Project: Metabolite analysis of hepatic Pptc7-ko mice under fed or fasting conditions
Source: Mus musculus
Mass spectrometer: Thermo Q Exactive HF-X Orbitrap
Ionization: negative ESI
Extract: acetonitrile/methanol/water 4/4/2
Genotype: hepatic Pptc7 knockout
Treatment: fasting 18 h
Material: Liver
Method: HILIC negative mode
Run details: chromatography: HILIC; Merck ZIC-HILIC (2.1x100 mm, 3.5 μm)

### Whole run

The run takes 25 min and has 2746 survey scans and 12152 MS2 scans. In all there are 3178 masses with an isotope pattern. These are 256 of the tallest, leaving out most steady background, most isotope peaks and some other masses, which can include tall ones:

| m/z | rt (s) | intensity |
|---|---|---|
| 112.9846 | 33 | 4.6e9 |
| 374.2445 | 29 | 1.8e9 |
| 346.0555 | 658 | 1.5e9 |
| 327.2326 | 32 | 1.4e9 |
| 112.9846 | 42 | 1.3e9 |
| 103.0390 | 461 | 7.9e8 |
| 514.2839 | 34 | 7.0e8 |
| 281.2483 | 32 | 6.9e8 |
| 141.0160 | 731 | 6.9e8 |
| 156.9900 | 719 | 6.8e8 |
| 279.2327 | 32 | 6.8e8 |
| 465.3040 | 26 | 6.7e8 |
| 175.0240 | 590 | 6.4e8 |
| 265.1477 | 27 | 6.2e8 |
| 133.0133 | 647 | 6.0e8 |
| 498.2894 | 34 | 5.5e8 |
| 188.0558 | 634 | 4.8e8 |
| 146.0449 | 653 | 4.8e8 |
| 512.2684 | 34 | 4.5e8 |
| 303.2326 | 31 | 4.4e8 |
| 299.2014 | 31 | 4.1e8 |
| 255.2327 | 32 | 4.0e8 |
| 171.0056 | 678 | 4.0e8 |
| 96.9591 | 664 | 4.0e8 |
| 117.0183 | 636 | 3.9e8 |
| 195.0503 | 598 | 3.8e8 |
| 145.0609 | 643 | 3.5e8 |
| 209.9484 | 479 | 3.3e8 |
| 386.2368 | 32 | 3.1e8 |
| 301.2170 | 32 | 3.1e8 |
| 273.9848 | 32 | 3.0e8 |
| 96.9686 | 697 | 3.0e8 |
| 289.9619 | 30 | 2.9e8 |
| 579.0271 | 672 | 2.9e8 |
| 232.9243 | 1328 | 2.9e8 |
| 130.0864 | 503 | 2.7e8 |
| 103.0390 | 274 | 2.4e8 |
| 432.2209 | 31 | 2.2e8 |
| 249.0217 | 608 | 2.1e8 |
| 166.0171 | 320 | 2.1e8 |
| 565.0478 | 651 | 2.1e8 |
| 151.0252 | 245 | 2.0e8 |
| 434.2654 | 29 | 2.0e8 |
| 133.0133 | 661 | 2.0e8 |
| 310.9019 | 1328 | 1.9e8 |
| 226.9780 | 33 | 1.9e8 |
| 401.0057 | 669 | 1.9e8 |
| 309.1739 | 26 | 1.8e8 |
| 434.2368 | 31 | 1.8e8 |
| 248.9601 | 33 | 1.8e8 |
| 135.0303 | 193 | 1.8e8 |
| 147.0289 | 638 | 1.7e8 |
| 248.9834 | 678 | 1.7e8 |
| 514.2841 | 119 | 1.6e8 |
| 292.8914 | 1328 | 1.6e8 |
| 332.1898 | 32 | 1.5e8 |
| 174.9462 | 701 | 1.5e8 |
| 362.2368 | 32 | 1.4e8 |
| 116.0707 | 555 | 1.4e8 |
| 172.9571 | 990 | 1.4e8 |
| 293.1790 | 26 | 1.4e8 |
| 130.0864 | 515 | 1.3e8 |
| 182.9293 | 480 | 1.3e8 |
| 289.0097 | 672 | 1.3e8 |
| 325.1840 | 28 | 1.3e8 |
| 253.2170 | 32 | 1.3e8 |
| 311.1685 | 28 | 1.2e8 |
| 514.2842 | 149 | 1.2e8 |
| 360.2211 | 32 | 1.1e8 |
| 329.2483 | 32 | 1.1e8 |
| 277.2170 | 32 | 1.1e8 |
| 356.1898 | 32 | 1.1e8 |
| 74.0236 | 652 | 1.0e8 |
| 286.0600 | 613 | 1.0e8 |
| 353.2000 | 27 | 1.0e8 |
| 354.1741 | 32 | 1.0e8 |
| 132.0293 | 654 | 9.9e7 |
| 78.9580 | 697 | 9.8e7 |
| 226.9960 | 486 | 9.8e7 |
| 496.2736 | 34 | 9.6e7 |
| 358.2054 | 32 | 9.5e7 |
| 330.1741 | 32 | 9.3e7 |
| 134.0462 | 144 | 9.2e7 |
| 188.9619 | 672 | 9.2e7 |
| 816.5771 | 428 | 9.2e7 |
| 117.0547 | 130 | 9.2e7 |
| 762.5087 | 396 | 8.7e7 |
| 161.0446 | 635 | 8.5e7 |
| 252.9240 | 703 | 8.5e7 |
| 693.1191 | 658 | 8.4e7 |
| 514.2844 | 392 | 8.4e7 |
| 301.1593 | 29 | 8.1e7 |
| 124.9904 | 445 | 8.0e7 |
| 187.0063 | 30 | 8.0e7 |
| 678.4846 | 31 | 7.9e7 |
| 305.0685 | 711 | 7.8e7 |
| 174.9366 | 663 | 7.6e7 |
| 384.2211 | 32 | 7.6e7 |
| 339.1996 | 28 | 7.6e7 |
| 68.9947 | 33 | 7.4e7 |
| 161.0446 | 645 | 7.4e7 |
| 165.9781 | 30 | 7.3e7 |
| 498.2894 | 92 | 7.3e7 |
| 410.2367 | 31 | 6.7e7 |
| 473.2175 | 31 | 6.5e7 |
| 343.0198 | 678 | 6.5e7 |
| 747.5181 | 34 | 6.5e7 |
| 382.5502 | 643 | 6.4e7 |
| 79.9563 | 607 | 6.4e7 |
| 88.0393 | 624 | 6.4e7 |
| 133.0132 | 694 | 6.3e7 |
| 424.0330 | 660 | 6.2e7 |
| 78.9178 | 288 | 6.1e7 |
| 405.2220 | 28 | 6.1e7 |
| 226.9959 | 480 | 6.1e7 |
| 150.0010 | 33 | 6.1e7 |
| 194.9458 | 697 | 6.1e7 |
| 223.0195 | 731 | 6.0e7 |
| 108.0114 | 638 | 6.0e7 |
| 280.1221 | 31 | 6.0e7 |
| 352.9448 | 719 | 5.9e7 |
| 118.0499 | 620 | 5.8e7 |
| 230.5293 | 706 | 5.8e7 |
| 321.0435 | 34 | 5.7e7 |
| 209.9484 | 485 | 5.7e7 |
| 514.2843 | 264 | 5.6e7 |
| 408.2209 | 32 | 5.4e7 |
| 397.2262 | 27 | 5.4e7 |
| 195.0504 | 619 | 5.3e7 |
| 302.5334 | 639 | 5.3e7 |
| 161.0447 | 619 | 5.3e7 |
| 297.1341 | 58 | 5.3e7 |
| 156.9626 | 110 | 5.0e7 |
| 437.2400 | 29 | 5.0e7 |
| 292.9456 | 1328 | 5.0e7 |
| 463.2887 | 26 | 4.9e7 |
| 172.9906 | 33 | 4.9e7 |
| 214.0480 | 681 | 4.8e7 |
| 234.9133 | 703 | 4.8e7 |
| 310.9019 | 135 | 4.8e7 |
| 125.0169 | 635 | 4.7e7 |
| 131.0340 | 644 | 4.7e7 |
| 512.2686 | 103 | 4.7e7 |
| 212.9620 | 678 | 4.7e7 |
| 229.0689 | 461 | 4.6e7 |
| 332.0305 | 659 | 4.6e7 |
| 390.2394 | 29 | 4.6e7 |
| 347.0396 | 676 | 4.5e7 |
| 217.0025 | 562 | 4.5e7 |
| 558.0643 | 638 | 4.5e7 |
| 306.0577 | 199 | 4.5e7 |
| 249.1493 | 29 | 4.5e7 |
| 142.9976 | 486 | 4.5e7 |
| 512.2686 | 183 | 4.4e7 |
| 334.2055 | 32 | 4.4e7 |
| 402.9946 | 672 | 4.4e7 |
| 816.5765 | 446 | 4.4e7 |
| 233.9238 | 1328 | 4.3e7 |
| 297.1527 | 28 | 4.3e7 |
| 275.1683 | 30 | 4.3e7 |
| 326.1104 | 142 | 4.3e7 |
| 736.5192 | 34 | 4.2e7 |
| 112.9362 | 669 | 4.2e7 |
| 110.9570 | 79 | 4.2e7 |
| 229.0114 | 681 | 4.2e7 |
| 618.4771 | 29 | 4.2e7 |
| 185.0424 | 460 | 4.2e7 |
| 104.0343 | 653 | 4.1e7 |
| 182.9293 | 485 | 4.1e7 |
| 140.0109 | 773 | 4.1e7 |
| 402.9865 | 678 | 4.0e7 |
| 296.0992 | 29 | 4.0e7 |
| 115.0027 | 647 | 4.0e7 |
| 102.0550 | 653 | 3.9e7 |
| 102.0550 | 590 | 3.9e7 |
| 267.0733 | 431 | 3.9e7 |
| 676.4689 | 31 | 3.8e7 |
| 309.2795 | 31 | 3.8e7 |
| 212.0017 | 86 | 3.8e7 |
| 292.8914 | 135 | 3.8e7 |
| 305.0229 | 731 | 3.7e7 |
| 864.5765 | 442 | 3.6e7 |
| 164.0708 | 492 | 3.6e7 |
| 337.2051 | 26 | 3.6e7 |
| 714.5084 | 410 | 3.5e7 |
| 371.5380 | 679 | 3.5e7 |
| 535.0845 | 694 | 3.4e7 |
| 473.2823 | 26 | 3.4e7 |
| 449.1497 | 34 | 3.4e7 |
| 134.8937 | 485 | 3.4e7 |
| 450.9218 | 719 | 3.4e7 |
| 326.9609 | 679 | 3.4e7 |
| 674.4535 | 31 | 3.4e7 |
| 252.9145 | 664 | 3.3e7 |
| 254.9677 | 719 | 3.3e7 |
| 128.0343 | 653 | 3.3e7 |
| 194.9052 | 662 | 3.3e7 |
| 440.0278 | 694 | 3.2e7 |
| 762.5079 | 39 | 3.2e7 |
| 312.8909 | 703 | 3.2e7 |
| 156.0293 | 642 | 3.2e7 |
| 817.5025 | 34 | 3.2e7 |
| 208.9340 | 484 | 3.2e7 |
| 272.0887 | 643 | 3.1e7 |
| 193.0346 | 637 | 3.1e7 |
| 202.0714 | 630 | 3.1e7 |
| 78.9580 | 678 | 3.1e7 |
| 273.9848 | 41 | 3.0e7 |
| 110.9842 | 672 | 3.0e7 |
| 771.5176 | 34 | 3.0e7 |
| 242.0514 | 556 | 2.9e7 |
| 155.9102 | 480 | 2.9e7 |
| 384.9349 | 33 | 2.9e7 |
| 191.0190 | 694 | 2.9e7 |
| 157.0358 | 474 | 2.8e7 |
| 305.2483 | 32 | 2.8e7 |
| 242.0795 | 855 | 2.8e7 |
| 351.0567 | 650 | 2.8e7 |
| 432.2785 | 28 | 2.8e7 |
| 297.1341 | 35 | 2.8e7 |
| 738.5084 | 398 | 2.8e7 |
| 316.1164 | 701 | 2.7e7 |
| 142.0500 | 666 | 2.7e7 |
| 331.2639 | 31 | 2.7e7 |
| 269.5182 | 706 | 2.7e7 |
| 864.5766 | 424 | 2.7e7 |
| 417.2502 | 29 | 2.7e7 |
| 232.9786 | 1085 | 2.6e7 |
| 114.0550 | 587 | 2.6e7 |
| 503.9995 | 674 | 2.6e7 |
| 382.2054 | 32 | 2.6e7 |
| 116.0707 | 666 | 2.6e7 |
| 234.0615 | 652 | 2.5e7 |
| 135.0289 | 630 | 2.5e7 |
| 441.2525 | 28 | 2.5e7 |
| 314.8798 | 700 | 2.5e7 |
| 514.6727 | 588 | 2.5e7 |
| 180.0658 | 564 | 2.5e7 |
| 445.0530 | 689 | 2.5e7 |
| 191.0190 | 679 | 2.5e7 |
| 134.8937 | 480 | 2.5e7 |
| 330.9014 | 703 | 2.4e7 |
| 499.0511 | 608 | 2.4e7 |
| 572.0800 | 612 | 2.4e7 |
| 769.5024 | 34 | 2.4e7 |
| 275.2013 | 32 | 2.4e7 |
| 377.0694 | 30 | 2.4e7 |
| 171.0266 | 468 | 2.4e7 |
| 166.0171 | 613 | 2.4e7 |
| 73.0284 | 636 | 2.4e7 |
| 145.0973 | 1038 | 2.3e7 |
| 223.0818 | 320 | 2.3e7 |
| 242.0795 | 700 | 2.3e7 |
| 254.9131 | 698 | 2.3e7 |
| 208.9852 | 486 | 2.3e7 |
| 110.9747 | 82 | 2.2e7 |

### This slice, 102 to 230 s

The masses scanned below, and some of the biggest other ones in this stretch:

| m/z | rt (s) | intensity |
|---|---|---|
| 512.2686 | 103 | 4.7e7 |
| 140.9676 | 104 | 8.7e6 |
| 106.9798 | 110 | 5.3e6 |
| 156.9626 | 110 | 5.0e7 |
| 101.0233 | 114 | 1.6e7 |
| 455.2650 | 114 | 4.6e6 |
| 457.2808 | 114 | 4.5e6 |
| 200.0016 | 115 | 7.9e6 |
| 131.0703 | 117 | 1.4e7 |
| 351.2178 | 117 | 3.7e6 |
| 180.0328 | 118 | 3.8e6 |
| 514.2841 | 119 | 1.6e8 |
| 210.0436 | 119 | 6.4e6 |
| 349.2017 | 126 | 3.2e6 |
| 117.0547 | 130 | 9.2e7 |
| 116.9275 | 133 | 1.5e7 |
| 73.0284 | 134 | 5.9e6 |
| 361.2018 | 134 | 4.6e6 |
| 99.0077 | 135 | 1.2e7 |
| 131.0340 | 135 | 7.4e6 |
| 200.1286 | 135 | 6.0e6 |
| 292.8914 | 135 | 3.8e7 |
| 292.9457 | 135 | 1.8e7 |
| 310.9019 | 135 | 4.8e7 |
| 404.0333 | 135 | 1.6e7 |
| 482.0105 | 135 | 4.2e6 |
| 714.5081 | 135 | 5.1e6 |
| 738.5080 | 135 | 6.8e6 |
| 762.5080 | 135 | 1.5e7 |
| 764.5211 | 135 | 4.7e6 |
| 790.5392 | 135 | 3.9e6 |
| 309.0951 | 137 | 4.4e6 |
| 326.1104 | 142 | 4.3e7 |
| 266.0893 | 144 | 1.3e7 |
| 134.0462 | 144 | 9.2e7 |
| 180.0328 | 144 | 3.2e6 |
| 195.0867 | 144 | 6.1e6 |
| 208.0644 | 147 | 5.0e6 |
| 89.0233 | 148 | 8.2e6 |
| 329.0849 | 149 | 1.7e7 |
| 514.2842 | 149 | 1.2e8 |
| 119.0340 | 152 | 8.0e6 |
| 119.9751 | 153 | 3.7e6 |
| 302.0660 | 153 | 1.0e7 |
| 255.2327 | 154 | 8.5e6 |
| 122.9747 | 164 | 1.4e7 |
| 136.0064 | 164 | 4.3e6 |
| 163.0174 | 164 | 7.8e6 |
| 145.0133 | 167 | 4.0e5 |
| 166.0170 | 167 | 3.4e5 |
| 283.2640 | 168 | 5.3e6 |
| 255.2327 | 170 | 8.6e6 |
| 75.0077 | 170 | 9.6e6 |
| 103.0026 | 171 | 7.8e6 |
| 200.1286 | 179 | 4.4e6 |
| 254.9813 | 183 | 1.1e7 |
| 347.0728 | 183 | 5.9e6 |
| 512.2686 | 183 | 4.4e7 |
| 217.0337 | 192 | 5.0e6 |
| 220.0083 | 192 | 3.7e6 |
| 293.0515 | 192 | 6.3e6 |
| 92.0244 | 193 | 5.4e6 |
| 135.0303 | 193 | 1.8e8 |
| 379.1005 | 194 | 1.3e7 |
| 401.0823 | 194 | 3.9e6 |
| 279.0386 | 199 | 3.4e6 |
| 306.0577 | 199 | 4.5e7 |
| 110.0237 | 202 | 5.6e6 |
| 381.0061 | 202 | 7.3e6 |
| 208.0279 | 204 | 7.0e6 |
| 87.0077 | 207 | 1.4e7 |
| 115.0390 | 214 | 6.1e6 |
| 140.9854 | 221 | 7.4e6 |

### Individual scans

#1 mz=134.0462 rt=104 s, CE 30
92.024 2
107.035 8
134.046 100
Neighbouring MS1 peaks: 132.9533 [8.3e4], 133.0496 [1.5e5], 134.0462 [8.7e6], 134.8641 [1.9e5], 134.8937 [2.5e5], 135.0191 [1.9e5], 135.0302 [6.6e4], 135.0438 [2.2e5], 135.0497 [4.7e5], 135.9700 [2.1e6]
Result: Reads as inorganic or metal-containing ion. A better scan would help confirm this. Confidence 0.78.

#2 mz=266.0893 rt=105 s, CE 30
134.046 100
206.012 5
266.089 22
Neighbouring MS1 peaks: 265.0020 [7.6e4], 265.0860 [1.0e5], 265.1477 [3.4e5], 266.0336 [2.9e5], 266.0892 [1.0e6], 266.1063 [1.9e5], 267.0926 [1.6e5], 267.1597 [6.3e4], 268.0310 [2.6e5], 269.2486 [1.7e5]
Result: [M-H]- of C10H13N5O4; best candidate, uncertain: Adenosine, Nc1ncnc2c1ncn2C1OC(CO)C(O)C1O. Confidence 0.52.
Peak formulas, by exact mass:
  134.046 C5H4N5-
  266.089 C10H12N5O4- precursor
Chance of each structure for C10H13N5O4 [M-H]-:
  Adenosine, Nc1ncnc2c1ncn2C1OC(CO)C(O)C1O 0.52
  Nc1nncc2c1ncn2C1OC(CO)C(O)C1O 0.05
  not listed 0.43

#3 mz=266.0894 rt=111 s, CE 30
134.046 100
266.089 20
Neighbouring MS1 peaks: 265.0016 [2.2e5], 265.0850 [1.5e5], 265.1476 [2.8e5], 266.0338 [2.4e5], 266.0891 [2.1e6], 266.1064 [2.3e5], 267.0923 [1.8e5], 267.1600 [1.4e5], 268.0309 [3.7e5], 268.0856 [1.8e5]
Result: [M-H]- of C10H13N5O4; best candidate, uncertain: Adenosine, Nc1ncnc2c1ncn2C1OC(CO)C(O)C1O. Confidence 0.52.
Peak formulas, by exact mass:
  134.046 C5H4N5-
  266.089 C10H12N5O4- precursor
Chance of each structure for C10H13N5O4 [M-H]-:
  Adenosine, Nc1ncnc2c1ncn2C1OC(CO)C(O)C1O 0.52
  Nc1nncc2c1ncn2C1OC(CO)C(O)C1O 0.05
  not listed 0.43

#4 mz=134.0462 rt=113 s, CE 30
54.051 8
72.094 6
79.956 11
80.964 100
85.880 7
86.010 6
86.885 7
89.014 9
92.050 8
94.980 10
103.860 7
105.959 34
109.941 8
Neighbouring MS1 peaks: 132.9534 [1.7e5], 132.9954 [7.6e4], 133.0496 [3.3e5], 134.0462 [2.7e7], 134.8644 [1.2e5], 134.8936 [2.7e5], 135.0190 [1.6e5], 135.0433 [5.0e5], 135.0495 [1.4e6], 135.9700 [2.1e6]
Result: The ion is C4H8NO4-. May be an in-source fragment. Some main peaks are unassigned, so the spectrum may be mixed.

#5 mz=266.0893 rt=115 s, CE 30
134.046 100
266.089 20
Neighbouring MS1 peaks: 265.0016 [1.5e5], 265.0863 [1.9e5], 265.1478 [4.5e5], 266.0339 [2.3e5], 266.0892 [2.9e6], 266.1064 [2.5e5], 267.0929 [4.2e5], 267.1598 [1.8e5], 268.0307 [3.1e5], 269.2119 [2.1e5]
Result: [M-H]- of C10H13N5O4; probably Adenosine, Nc1ncnc2c1ncn2C1OC(CO)C(O)C1O or a near isomer. Confidence 0.70.
Peak formulas, by exact mass:
  134.046 C5H4N5-
  266.089 C10H12N5O4- precursor
Chance of each structure for C10H13N5O4 [M-H]-:
  Adenosine, Nc1ncnc2c1ncn2C1OC(CO)C(O)C1O 0.48
  Nc1nncc2c1ncn2C1OC(CO)C(O)C1O 0.04
  not listed 0.48

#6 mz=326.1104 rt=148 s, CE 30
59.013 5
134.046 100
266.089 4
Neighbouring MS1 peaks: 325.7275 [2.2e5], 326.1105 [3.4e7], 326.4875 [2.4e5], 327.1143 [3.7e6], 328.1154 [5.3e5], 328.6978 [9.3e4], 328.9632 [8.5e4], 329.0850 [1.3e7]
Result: This mass peaks at the same time as that of scan 5, and together they fit one molecule, C10H13N5O4, as [M-H]- there and [M+CH3COO]- here. [M+CH3COO]- of C10H13N5O4, probably Adenosine, Nc1ncnc2c1ncn2C1OC(CO)C(O)C1O. Confidence 0.72. Likely class: Purine nucleosides.
Peak formulas, by exact mass:
  59.013 C2H3O2-
  134.046 C5H4N5- deprotonated adenine
Chance of each structure for C10H13N5O4 [M+CH3COO]-:
  Adenosine, Nc1ncnc2c1ncn2C1OC(CO)C(O)C1O 0.72
  not listed 0.28

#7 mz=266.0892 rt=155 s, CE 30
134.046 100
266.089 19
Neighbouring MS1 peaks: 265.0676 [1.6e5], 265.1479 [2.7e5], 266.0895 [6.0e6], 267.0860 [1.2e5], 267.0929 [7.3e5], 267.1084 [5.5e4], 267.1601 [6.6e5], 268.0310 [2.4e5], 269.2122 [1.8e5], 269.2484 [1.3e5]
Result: [M-H]- of C10H13N5O4; best candidate, uncertain: Adenosine, Nc1ncnc2c1ncn2C1OC(CO)C(O)C1O. Confidence 0.67. Likely class: Purine nucleosides. Another ion of the same compound would help confirm this.
Peak formulas, by exact mass:
  134.046 C5H4N5-
  266.089 C10H12N5O4- precursor

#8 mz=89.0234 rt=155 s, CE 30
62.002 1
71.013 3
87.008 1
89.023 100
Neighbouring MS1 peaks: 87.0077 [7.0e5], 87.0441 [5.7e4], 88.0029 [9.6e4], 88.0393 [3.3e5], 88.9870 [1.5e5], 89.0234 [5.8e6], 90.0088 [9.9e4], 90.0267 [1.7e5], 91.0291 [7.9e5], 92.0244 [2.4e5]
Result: Ion C3H5O3-, likely [M-H]- of C3H6O3; structure open. Confidence 0.83.
Peak formulas, by exact mass:
  71.013 C3H3O2- (H2O lost)
  89.023 C3H5O3- precursor
Chance of each structure for C3H6O3 [M-H]-:
  Dihydroxyacetone, O=C(CO)CO 0.18
  Lactic acid, CC(O)C(=O)O 0.07
  1,1-dihydroxypropan-2-one, CC(=O)C(O)O 0.05
  Glyceraldehyde, O=CC(O)CO 0.04
  not listed 0.66

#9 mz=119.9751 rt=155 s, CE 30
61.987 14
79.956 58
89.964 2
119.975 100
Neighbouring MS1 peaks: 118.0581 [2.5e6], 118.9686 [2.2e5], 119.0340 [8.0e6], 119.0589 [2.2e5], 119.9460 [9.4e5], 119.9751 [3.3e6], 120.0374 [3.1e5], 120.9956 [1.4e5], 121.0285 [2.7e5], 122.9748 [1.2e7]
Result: Best ion formula, uncertain: C2H2NO3S-. Confidence 0.84.

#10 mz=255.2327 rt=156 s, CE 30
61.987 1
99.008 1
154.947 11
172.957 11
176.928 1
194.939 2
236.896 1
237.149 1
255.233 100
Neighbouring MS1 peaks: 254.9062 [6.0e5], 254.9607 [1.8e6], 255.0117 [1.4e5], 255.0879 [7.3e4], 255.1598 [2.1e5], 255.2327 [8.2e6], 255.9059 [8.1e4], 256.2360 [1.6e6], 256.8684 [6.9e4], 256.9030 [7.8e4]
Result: Ion C16H31O2-, likely [M-H]- of C16H32O2; structure open.

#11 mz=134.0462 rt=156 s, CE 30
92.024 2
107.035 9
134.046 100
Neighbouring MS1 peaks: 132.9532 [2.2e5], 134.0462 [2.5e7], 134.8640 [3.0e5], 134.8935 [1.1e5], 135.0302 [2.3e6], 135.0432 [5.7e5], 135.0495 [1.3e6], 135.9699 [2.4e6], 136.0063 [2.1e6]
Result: Reads as inorganic or metal-containing ion. A better scan would help confirm this. Confidence 0.78.

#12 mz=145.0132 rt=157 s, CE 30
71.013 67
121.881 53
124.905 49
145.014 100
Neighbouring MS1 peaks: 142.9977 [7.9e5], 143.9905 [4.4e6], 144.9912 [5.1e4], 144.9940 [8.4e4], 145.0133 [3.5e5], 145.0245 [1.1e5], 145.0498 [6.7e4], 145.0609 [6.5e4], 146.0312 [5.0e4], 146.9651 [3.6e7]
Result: Best ion formula, uncertain: C5H5O5-. A better scan would help confirm this. The spectrum may be mixed.

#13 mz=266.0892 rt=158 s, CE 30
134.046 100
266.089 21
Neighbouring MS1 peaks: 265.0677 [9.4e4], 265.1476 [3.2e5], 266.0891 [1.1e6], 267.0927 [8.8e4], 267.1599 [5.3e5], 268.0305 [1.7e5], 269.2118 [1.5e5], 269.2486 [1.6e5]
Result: Tentatively Adenosine, Nc1ncnc2c1ncn2C1OC(CO)C(O)C1O or a related isomer (C10H13N5O4, [M-H]-). A better scan would help confirm this. Confidence 0.65.
Peak formulas, by exact mass:
  134.046 C5H4N5-
  266.089 C10H12N5O4- precursor
Chance of each structure for C10H13N5O4 [M-H]-:
  Adenosine, Nc1ncnc2c1ncn2C1OC(CO)C(O)C1O 0.44
  Nc1nncc2c1ncn2C1OC(CO)C(O)C1O 0.04
  not listed 0.52

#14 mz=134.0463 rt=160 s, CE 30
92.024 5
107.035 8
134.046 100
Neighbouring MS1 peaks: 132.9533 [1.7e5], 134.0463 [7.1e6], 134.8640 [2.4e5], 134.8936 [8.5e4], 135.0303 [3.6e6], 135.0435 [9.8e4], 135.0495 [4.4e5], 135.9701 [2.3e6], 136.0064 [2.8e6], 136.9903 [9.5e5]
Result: Reads as inorganic or metal-containing ion. A better scan would help confirm this. Confidence 0.78.

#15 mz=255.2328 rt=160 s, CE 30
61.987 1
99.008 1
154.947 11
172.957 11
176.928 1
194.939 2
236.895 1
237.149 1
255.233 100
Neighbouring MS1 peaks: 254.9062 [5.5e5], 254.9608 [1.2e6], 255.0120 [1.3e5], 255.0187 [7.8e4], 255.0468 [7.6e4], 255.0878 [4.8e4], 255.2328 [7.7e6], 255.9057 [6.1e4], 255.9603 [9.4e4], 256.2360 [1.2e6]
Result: The ion is C16H31O2-.

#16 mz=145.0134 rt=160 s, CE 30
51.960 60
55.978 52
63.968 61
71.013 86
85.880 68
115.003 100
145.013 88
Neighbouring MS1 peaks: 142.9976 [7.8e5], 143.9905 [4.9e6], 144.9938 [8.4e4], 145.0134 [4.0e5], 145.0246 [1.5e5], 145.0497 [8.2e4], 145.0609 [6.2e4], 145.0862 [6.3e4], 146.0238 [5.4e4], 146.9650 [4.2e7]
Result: Reads as inorganic or metal-containing ion. Confidence 0.65. The spectrum may be mixed.

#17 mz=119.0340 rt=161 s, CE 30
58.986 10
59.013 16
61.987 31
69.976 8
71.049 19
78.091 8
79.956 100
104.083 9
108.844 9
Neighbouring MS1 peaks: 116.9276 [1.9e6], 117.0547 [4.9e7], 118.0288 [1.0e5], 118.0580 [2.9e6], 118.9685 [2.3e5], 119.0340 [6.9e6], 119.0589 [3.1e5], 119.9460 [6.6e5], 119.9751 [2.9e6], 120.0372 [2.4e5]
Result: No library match. No formula scored well. Neutral losses: C2H4O2 to 59.013.

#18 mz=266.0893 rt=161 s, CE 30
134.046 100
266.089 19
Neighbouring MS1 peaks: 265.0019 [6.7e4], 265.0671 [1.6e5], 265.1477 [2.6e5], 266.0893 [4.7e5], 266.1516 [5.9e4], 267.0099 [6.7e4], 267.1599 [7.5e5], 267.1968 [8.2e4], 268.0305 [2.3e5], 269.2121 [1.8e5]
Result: Ion C10H12N5O4-, likely [M-H]- of C10H13N5O4; structure open. Confidence 0.86.
Peak formulas, by exact mass:
  134.046 C5H4N5-
  266.089 C10H12N5O4- precursor
Chance of each structure for C10H13N5O4 [M-H]-:
  Adenosine, Nc1ncnc2c1ncn2C1OC(CO)C(O)C1O 0.11
  2-(hydroxymethyl)-5-(2-imino-1H-purin-9-yl)oxolane-3,4-diol, N=c1nc2c(c[nH]1)ncn2C1OC(CO)C(O)C1O 0.03
  not listed 0.86

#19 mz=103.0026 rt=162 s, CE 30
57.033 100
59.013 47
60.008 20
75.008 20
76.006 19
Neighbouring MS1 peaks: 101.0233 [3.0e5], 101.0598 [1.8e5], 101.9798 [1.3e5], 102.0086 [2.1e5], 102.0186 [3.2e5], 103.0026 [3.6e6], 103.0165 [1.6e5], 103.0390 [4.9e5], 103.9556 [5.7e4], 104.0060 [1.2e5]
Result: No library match. No formula scored well. Neutral losses: CO to 75.008, CO2 to 59.013.

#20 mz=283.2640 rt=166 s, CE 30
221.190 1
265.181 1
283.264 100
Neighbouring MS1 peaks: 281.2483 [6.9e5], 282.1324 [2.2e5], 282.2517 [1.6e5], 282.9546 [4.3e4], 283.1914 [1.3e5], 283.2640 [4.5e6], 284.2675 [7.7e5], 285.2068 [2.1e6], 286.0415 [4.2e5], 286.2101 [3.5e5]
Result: The ion is C18H35O2-.

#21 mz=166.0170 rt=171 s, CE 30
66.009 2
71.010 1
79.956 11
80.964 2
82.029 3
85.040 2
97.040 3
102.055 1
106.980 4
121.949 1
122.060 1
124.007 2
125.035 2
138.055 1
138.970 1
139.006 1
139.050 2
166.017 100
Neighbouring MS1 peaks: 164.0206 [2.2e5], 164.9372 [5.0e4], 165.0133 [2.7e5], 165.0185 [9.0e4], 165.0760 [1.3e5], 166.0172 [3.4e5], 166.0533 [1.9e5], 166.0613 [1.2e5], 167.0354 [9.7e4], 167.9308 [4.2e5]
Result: Ion C4H8NO4S-, likely [M-H]- of C4H9NO4S; structure open. Confidence 0.90. Likely class: Organic sulfonic acids and derivatives.
Peak formulas, by exact mass:
  80.964 HO3S- (C4H7NO lost)
  82.029 C4H4NO-
  102.055 C4H8NO2- (O2S lost)
  106.980 C2H3O3S- (C2H5NO lost)
  124.007 C2H6NO3S- (C2H2O lost)
  139.006 C3H7O4S- (HCN lost)
  166.017 C4H8NO4S- precursor
Chance of each structure for C4H9NO4S [M-H]-:
  N-Acetyltaurine, CC(=O)NCCS(=O)(=O)O 0.37
  not listed 0.63

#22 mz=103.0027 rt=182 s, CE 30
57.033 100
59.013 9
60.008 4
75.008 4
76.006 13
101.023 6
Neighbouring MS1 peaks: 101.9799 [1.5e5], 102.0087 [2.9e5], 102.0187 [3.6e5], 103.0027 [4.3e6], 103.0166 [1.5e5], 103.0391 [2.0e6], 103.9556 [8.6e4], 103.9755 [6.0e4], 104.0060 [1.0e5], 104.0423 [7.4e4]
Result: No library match. No formula scored well.

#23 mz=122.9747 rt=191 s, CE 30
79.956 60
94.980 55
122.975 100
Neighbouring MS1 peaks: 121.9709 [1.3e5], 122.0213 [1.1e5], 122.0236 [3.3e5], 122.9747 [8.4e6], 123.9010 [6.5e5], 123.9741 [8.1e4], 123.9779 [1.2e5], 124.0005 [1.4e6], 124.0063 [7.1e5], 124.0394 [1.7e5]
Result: Ion C2H3O4S-, likely [M-H]- of C2H4O4S; structure open. Confidence 1.00. Likely class: Organic sulfonic acids and derivatives.
Peak formulas, by exact mass:
  94.980 CH3O3S- (CO lost)
  122.975 C2H3O4S- precursor
Chance of each structure for C2H4O4S [M-H]-:
  Sulfoacetaldehyde, O=CCS(=O)(=O)O 0.39
  oxirane-2-sulfonic acid, O=S(=O)(O)C1CO1 0.04
  not listed 0.57

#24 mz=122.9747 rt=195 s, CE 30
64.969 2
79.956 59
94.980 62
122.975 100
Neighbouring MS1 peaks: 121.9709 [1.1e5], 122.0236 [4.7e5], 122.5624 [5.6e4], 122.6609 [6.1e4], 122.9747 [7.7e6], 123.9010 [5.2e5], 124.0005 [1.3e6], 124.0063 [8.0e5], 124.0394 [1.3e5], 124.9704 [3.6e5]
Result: Ion C2H3O4S-, likely [M-H]- of C2H4O4S; structure open. Confidence 1.00. Likely class: Organic sulfonic acids and derivatives.
Peak formulas, by exact mass:
  94.980 CH3O3S- (CO lost)
  122.975 C2H3O4S- precursor
Chance of each structure for C2H4O4S [M-H]-:
  Sulfoacetaldehyde, O=CCS(=O)(=O)O 0.39
  oxirane-2-sulfonic acid, O=S(=O)(O)C1CO1 0.04
  not listed 0.57

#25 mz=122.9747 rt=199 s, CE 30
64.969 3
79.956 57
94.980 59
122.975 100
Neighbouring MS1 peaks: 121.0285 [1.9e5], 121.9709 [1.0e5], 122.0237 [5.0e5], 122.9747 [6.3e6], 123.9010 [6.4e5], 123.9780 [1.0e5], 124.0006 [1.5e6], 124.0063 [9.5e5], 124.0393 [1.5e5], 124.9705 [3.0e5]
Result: Ion C2H3O4S-, likely [M-H]- of C2H4O4S; structure open. Confidence 1.00. Likely class: Organic sulfonic acids and derivatives.
Peak formulas, by exact mass:
  64.969 HO2S- (C2H2O2 lost)
  94.980 CH3O3S- (CO lost)
  122.975 C2H3O4S- precursor
Chance of each structure for C2H4O4S [M-H]-:
  Sulfoacetaldehyde, O=CCS(=O)(=O)O 0.39
  oxirane-2-sulfonic acid, O=S(=O)(O)C1CO1 0.04
  not listed 0.57

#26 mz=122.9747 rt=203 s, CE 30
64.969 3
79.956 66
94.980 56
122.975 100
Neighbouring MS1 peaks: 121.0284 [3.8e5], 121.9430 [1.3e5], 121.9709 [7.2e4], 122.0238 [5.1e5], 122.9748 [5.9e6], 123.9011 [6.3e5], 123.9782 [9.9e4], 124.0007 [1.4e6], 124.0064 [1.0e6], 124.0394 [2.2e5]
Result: Ion C2H3O4S-, likely [M-H]- of C2H4O4S; structure open. Confidence 1.00. Likely class: Organic sulfonic acids and derivatives.
Peak formulas, by exact mass:
  64.969 HO2S- (C2H2O2 lost)
  94.980 CH3O3S- (CO lost)
  122.975 C2H3O4S- precursor
Chance of each structure for C2H4O4S [M-H]-:
  Sulfoacetaldehyde, O=CCS(=O)(=O)O 0.39
  oxirane-2-sulfonic acid, O=S(=O)(O)C1CO1 0.04
  not listed 0.57

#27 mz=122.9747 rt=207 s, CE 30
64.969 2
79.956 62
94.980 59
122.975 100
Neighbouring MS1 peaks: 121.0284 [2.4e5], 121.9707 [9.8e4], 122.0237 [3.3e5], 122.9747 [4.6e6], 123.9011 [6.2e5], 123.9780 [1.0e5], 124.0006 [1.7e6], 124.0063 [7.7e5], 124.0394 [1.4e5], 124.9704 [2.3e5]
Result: Ion C2H3O4S-, likely [M-H]- of C2H4O4S; structure open. Confidence 1.00. Likely class: Organic sulfonic acids and derivatives.
Peak formulas, by exact mass:
  94.980 CH3O3S- (CO lost)
  122.975 C2H3O4S- precursor
Chance of each structure for C2H4O4S [M-H]-:
  Sulfoacetaldehyde, O=CCS(=O)(=O)O 0.39
  oxirane-2-sulfonic acid, O=S(=O)(O)C1CO1 0.04
  not listed 0.57

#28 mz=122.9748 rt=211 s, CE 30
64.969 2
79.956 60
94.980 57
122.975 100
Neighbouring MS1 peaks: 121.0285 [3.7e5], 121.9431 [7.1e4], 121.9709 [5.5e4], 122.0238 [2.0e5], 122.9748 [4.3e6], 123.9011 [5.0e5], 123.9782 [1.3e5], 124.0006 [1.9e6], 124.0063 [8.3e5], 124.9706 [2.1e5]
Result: Ion C2H3O4S-, likely [M-H]- of C2H4O4S; structure open. Confidence 1.00. Likely class: Organic sulfonic acids and derivatives.
Peak formulas, by exact mass:
  94.980 CH3O3S- (CO lost)
  122.975 C2H3O4S- precursor
Chance of each structure for C2H4O4S [M-H]-:
  Sulfoacetaldehyde, O=CCS(=O)(=O)O 0.39
  oxirane-2-sulfonic acid, O=S(=O)(O)C1CO1 0.04
  not listed 0.57

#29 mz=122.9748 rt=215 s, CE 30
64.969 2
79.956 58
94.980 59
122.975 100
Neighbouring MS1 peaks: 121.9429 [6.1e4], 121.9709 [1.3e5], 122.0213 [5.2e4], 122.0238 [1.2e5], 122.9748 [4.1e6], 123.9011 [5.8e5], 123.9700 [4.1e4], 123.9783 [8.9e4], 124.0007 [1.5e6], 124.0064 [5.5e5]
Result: Ion C2H3O4S-, likely [M-H]- of C2H4O4S; structure open. Confidence 1.00. Likely class: Organic sulfonic acids and derivatives.
Peak formulas, by exact mass:
  94.980 CH3O3S- (CO lost)
  122.975 C2H3O4S- precursor
Chance of each structure for C2H4O4S [M-H]-:
  Sulfoacetaldehyde, O=CCS(=O)(=O)O 0.39
  oxirane-2-sulfonic acid, O=S(=O)(O)C1CO1 0.04
  not listed 0.57

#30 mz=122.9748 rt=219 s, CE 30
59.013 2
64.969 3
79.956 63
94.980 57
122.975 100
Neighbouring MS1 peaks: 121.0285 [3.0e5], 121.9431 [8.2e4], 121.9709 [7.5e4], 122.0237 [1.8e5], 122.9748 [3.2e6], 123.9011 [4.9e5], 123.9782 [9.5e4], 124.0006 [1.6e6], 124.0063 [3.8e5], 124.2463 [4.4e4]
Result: Ion C2H3O4S-, likely [M-H]- of C2H4O4S; structure open. Confidence 1.00. Likely class: Organic sulfonic acids and derivatives.
Peak formulas, by exact mass:
  64.969 HO2S- (C2H2O2 lost)
  94.980 CH3O3S- (CO lost)
  122.975 C2H3O4S- precursor
Chance of each structure for C2H4O4S [M-H]-:
  Sulfoacetaldehyde, O=CCS(=O)(=O)O 0.39
  oxirane-2-sulfonic acid, O=S(=O)(O)C1CO1 0.04
  not listed 0.57

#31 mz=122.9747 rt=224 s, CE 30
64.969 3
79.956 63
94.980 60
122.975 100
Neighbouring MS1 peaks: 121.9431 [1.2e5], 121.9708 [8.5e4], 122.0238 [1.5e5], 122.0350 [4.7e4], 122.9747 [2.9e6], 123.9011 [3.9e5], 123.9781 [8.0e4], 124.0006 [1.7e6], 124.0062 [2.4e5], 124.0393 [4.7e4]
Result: Ion C2H3O4S-, likely [M-H]- of C2H4O4S; structure open. Confidence 1.00. Likely class: Organic sulfonic acids and derivatives.
Peak formulas, by exact mass:
  64.969 HO2S- (C2H2O2 lost)
  94.980 CH3O3S- (CO lost)
  122.975 C2H3O4S- precursor
Chance of each structure for C2H4O4S [M-H]-:
  Sulfoacetaldehyde, O=CCS(=O)(=O)O 0.39
  oxirane-2-sulfonic acid, O=S(=O)(O)C1CO1 0.04
  not listed 0.57

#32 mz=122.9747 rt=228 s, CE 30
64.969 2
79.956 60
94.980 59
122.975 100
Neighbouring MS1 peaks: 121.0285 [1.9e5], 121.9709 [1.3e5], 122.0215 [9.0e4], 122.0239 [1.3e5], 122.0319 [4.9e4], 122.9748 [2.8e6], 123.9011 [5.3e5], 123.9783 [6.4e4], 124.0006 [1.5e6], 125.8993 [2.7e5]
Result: Ion C2H3O4S-, likely [M-H]- of C2H4O4S; structure open. Confidence 1.00. Likely class: Organic sulfonic acids and derivatives.
Peak formulas, by exact mass:
  94.980 CH3O3S- (CO lost)
  122.975 C2H3O4S- precursor
Chance of each structure for C2H4O4S [M-H]-:
  Sulfoacetaldehyde, O=CCS(=O)(=O)O 0.39
  oxirane-2-sulfonic acid, O=S(=O)(O)C1CO1 0.04
  not listed 0.57

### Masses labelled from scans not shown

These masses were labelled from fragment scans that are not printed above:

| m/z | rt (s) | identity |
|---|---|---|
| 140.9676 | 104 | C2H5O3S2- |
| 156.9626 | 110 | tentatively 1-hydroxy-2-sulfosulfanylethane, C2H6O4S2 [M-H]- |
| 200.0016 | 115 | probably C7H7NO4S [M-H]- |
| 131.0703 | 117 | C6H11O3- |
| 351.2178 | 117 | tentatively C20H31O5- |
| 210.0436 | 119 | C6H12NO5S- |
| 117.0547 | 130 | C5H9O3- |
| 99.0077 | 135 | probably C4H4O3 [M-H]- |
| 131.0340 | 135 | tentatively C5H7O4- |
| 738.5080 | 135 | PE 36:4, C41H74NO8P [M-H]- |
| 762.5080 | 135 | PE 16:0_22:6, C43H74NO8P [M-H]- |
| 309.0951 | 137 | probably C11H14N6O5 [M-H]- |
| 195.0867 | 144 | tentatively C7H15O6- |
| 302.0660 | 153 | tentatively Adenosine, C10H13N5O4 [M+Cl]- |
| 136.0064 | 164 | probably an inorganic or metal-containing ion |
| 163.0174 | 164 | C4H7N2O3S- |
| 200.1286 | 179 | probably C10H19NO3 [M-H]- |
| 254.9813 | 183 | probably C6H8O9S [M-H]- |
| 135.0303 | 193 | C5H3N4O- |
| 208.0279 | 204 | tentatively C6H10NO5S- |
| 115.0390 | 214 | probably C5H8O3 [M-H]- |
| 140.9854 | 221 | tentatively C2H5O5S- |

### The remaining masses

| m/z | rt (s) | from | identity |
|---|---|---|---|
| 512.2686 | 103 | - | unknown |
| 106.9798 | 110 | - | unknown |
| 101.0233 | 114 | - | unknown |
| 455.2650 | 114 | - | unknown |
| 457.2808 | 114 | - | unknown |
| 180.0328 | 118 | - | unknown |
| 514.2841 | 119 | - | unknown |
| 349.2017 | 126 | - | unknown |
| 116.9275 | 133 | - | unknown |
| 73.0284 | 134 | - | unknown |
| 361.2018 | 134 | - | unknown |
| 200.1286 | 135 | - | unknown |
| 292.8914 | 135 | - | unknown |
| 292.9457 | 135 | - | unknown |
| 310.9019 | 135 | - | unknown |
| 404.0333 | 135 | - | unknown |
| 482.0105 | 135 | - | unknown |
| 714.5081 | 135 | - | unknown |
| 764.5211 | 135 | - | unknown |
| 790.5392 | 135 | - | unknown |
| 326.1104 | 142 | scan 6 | likely Adenosine, C10H13N5O4 [M+CH3COO]- |
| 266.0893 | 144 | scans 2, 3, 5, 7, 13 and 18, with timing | probably [M-H]- of the molecule that gives 326.1104 (likely Adenosine) |
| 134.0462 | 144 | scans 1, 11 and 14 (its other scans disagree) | probably an inorganic or metal-containing ion |
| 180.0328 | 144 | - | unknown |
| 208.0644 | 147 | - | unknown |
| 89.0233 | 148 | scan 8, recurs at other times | probably C3H6O3 [M-H]- (perhaps background, or a peak's tail) |
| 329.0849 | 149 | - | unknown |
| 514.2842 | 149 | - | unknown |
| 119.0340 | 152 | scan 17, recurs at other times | unknown (perhaps background, or a peak's tail) |
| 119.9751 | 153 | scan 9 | tentatively C2H2NO3S- |
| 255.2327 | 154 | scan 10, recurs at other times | probably C16H32O2 [M-H]- (perhaps background, or a peak's tail) |
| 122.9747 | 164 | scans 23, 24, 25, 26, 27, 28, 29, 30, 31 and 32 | probably C2H4O4S [M-H]- |
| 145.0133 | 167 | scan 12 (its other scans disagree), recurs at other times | tentatively C5H5O5- (the spectrum may be mixed) (perhaps background, or a peak's tail) |
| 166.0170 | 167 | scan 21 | probably C4H9NO4S [M-H]- |
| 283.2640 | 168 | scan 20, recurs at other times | probably C18H35O2- (perhaps background, or a peak's tail) |
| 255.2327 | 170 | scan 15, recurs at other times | probably C16H31O2- (perhaps background, or a peak's tail) |
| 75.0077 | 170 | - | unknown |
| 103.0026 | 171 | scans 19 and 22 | unknown |
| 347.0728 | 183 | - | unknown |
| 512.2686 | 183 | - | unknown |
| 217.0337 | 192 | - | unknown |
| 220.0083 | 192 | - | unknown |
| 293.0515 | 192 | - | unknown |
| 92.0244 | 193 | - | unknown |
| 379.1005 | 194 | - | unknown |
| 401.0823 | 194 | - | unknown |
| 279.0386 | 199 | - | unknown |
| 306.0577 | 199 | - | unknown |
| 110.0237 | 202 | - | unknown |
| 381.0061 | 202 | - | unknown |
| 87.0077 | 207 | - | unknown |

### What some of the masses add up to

- At 142 s, 2 masses probably come from one molecule, likely Adenosine (C10H13N5O4): 326.1104 [M+CH3COO]- and 266.0893 [M-H]-.